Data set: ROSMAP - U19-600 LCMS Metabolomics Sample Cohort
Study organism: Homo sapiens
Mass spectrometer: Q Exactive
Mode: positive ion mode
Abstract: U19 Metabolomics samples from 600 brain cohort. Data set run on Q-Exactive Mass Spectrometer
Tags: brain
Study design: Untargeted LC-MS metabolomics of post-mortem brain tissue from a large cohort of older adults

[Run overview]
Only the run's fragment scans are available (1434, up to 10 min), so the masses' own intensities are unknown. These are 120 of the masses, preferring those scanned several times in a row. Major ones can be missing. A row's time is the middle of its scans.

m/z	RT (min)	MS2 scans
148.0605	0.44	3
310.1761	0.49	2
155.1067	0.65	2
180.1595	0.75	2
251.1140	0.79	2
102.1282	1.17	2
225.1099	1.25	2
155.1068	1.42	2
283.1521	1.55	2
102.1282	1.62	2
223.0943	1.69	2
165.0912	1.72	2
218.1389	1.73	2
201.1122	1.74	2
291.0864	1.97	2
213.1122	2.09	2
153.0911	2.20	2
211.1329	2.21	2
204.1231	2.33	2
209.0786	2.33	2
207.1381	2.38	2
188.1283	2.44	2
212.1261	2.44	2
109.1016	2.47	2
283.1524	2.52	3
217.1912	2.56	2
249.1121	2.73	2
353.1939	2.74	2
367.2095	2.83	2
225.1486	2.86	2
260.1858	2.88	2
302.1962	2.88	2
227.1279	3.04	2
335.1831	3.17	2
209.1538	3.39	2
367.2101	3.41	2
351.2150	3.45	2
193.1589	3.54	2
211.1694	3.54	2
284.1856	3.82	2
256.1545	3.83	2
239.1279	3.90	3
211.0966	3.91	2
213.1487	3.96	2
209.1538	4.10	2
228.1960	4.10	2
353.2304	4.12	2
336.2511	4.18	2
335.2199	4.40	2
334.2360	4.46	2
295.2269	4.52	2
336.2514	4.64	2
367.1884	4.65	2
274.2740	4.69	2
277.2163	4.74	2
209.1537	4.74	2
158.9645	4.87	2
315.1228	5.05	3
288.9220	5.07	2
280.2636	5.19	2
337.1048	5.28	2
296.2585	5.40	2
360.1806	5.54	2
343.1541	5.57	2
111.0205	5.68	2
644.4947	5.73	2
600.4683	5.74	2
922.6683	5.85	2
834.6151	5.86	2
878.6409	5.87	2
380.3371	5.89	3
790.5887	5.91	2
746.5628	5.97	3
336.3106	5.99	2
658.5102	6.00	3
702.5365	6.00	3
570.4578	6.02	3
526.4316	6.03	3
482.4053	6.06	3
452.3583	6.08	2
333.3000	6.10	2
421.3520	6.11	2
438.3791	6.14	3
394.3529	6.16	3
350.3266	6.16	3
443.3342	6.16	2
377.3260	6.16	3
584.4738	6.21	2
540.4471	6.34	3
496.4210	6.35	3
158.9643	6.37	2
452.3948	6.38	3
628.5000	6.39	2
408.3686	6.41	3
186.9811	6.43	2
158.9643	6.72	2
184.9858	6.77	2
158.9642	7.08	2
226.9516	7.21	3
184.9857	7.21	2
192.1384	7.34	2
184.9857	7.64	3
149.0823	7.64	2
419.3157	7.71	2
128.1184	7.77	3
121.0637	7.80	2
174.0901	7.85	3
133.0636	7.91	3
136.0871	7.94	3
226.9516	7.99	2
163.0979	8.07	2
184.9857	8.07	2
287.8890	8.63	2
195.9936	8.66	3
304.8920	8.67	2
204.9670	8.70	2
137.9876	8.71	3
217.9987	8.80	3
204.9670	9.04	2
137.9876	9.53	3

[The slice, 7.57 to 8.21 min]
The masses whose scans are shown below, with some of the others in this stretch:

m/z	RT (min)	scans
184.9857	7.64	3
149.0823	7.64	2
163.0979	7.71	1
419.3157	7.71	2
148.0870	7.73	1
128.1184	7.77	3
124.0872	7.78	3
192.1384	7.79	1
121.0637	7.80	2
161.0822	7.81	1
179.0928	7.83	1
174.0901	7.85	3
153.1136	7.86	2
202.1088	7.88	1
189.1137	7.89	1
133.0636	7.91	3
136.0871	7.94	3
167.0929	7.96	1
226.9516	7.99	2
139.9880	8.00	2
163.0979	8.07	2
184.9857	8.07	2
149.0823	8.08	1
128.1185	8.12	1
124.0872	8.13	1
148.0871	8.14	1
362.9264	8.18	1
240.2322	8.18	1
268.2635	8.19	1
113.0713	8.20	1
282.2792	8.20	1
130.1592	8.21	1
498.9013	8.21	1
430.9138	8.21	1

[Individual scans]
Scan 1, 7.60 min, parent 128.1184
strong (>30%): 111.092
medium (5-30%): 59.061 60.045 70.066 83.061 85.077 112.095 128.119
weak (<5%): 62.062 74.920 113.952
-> Composition C6H14N3+; not identified further. (p = 1.00).
Possible structures for C6H13N3 [M+H]+ (probability):
2-(2-methyl-4,5-dihydroimidazol-1-yl)ethanamine, CC1=NCCN1CCN, p=0.10
none of these, p=0.90
Peak assignments:
59.061 C2H7N2+ (C4H7N lost)
70.066 C4H8N+ (C2H6N2 lost)
83.061 C4H7N2+ (C2H7N lost)
85.077 C4H9N2+ (C2H5N lost)
111.092 C6H11N2+ (NH3 lost)
128.119 C6H14N3+ precursor

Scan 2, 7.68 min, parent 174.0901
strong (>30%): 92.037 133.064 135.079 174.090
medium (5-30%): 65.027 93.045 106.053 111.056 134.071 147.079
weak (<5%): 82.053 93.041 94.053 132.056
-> Neutral losses: HCN to 147.079. Small ions: 134.071 C7H8N3+, 132.056 C7H6N3+. Formula: undetermined. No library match.

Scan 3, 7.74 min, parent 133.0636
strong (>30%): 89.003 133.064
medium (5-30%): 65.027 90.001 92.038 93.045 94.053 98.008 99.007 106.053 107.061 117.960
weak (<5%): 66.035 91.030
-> Neutral losses: HCN to 106.053. Small ions: 93.045 C5H5N2+, 91.030 C5H3N2+. Formula: undetermined. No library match.

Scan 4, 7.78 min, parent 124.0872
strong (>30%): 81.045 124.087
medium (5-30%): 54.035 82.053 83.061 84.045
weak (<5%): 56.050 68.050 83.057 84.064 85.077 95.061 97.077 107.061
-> Composition C6H10N3+; not identified further. (p = 1.00).
Peak assignments:
54.035 C3H4N+ (C3H6N2 lost)
56.050 C3H6N+ (C3H4N2 lost)
68.050 C4H6N+ (C2H4N2 lost)
81.045 C4H5N2+ (C2H5N lost)
83.061 C4H7N2+ (C2H3N lost)
95.061 C5H7N2+ (CH3N lost)
97.077 C5H9N2+ (HCN lost)
107.061 C6H7N2+ (NH3 lost)
124.087 C6H10N3+ precursor

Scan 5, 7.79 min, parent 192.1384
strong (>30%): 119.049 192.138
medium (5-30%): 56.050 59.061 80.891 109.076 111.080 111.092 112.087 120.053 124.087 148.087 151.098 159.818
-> Composition C12H18NO+; not identified further. (p = 1.00). Likely class: Benzene and substituted derivatives.
Peak assignments:
56.050 C3H6N+
119.049 C8H7O+ (C4H11N lost)
192.138 C12H18NO+ precursor

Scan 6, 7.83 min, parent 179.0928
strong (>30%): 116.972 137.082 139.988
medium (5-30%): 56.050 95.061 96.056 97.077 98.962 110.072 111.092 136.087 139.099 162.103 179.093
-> Likely formula C8H10N4O ([M+H]+, ion C8H11N4O+). This scan alone may not settle the call. (p = 0.79).
Peak assignments:
56.050 C3H6N+
95.061 C5H7N2+ (C3H4N2O lost)
96.056 C4H6N3+ (C4H5NO lost)
97.077 C5H9N2+ (C3H2N2O lost)
110.072 C5H8N3+ (C3H3NO lost)
111.092 C6H11N2+ (C2N2O lost)
136.087 C7H10N3+ (HNCO lost)
137.082 C6H9N4+ (C2H2O lost)
179.093 C8H11N4O+ precursor

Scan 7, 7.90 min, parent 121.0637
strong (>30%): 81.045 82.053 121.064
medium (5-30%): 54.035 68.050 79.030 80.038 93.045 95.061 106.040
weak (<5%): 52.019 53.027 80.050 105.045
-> Small ions: 106.040 C5H4N3+, 93.045 C5H5N2+, 81.045 C4H5N2+. Formula: undetermined. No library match.

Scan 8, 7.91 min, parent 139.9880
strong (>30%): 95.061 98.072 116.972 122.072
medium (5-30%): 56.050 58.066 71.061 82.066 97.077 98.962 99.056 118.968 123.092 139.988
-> Likely inorganic or metal-containing ion. This scan alone may not settle the call. (p = 0.78)

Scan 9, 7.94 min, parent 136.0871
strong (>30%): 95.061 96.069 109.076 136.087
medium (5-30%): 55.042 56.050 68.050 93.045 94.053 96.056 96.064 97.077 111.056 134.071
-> Composition C7H10N3+; not identified further. (p = 0.94).
Peak assignments:
56.050 C3H6N+ (C4H4N2 lost)
68.050 C4H6N+ (C3H4N2 lost)
93.045 C5H5N2+ (C2H5N lost)
94.053 C5H6N2+•
95.061 C5H7N2+ (C2H3N lost)
96.056 C4H6N3+ (C3H4 lost)
97.077 C5H9N2+ (C2HN lost)
109.076 C6H9N2+ (HCN lost)
136.087 C7H10N3+ precursor

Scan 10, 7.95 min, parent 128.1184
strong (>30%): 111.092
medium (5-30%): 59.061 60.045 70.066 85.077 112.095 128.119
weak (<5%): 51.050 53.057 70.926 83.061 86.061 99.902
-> Composition C6H14N3+; not identified further. (p = 1.00).
Possible structures for C6H13N3 [M+H]+ (probability):
2-(2-methyl-4,5-dihydroimidazol-1-yl)ethanamine, CC1=NCCN1CCN, p=0.10
none of these, p=0.90
Peak assignments:
59.061 C2H7N2+ (C4H7N lost)
70.066 C4H8N+ (C2H6N2 lost)
85.077 C4H9N2+ (C2H5N lost)
111.092 C6H11N2+ (NH3 lost)
128.119 C6H14N3+ precursor

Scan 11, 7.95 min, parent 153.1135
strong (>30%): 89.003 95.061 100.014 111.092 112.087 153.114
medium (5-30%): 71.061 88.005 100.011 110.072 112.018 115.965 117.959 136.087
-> Composition C7H13N4+; not identified further. (p = 0.99).
Peak assignments:
71.061 C3H7N2+ (C4H6N2 lost)
95.061 C5H7N2+ (C2H6N2 lost)
110.072 C5H8N3+ (C2H5N lost)
111.092 C6H11N2+ (CH2N2 lost)
112.087 C5H10N3+ (C2H3N lost)
136.087 C7H10N3+ (NH3 lost)
153.114 C7H13N4+ precursor

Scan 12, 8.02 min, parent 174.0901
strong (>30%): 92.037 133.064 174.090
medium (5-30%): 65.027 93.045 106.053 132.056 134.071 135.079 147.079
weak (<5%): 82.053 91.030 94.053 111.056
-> Neutral losses: HCN to 147.079. Small ions: 134.071 C7H8N3+, 132.056 C7H6N3+. Formula: undetermined. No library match.

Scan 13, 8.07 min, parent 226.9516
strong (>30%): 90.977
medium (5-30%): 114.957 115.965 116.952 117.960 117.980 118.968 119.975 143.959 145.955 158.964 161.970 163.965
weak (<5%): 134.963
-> Likely salt cluster ion. (p = 0.80)

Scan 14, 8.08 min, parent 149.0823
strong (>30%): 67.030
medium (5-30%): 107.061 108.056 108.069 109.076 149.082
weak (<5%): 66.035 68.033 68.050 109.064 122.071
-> Likely formula C7H8N4 ([M+H]+, ion C7H9N4+). (p = 0.80).
Possible structures for C7H8N4 [M+H]+ (probability):
(2,6-dimethylpyrimidin-4-yl)cyanamide, Cc1cc(NC#N)nc(C)n1, p=0.40
(4,6-Dimethylpyrimidin-2-yl)cyanamide, Cc1cc(C)nc(NC#N)n1, p=0.14
5,7-dimethyl-[1,2,4]triazolo[1,5-a]pyrimidine, Cc1cc(C)n2ncnc2n1, p=0.10
none of these, p=0.36
Peak assignments:
67.030 C3H3N2+ (C4H6N2 lost)
107.061 C6H7N2+ (CH2N2 lost)
108.056 C5H6N3+ (C2H3N lost)
108.069 C6H8N2+•
109.076 C6H9N2+ (CN2 lost)
149.082 C7H9N4+ precursor

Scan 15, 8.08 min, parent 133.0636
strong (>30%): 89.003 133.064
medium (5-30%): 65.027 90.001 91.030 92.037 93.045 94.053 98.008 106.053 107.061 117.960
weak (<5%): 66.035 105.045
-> Neutral losses: HCN to 106.053. Small ions: 105.045 C6H5N2+, 93.045 C5H5N2+, 91.030 C5H3N2+. Formula: undetermined. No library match.

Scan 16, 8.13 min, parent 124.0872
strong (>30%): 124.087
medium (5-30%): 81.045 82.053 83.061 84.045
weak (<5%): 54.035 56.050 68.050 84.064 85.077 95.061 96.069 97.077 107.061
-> Composition C6H10N3+; not identified further. (p = 1.00).
Peak assignments:
54.035 C3H4N+ (C3H6N2 lost)
56.050 C3H6N+ (C3H4N2 lost)
68.050 C4H6N+ (C2H4N2 lost)
81.045 C4H5N2+ (C2H5N lost)
83.061 C4H7N2+ (C2H3N lost)
95.061 C5H7N2+ (CH3N lost)
107.061 C6H7N2+ (NH3 lost)
124.087 C6H10N3+ precursor

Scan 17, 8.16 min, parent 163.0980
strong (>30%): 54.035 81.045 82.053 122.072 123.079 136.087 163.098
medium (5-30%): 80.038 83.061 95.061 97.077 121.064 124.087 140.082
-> Composition C8H11N4+; not identified further. (p = 1.00).
Peak assignments:
54.035 C3H4N+
80.038 C4H4N2+•
81.045 C4H5N2+ (C4H6N2 lost)
83.061 C4H7N2+ (C4H4N2 lost)
95.061 C5H7N2+ (C3H4N2 lost)
97.077 C5H9N2+ (C3H2N2 lost)
121.064 C6H7N3+•
122.072 C6H8N3+ (C2H3N lost)
123.079 C6H9N3+•
124.087 C6H10N3+ (C2HN lost)
136.087 C7H10N3+ (HCN lost)
163.098 C8H11N4+ precursor

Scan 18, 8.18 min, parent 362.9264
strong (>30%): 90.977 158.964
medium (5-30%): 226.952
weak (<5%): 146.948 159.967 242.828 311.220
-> Likely salt cluster ion. (p = 0.94)

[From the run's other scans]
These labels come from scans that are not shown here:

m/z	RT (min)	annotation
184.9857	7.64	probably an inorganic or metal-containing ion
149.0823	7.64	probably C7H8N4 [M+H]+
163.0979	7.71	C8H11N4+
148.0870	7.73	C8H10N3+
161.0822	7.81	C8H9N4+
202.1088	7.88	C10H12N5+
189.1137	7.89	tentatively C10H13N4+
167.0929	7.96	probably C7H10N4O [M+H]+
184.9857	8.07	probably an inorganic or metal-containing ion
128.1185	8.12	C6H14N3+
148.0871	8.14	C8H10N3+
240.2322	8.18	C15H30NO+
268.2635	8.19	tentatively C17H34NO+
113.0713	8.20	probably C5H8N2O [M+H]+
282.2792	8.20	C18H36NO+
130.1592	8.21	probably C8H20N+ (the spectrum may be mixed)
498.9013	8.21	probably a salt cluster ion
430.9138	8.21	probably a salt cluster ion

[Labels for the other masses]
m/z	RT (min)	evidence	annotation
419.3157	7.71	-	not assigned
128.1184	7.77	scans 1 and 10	C6H14N3+
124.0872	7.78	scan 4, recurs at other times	C6H10N3+ (perhaps background, or a peak's tail)
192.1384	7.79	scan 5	C12H18NO+
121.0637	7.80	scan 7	not assigned
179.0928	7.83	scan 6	probably C8H10N4O [M+H]+
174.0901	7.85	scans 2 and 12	not assigned
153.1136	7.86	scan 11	C7H13N4+
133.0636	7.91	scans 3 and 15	not assigned
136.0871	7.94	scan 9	C7H10N3+
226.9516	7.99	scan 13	probably a salt cluster ion
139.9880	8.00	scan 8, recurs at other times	probably an inorganic or metal-containing ion (perhaps background, or a peak's tail)
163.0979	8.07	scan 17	C8H11N4+
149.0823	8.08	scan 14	probably C7H8N4 [M+H]+
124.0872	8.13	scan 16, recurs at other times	C6H10N3+ (perhaps background, or a peak's tail)
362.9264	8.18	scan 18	probably a salt cluster ion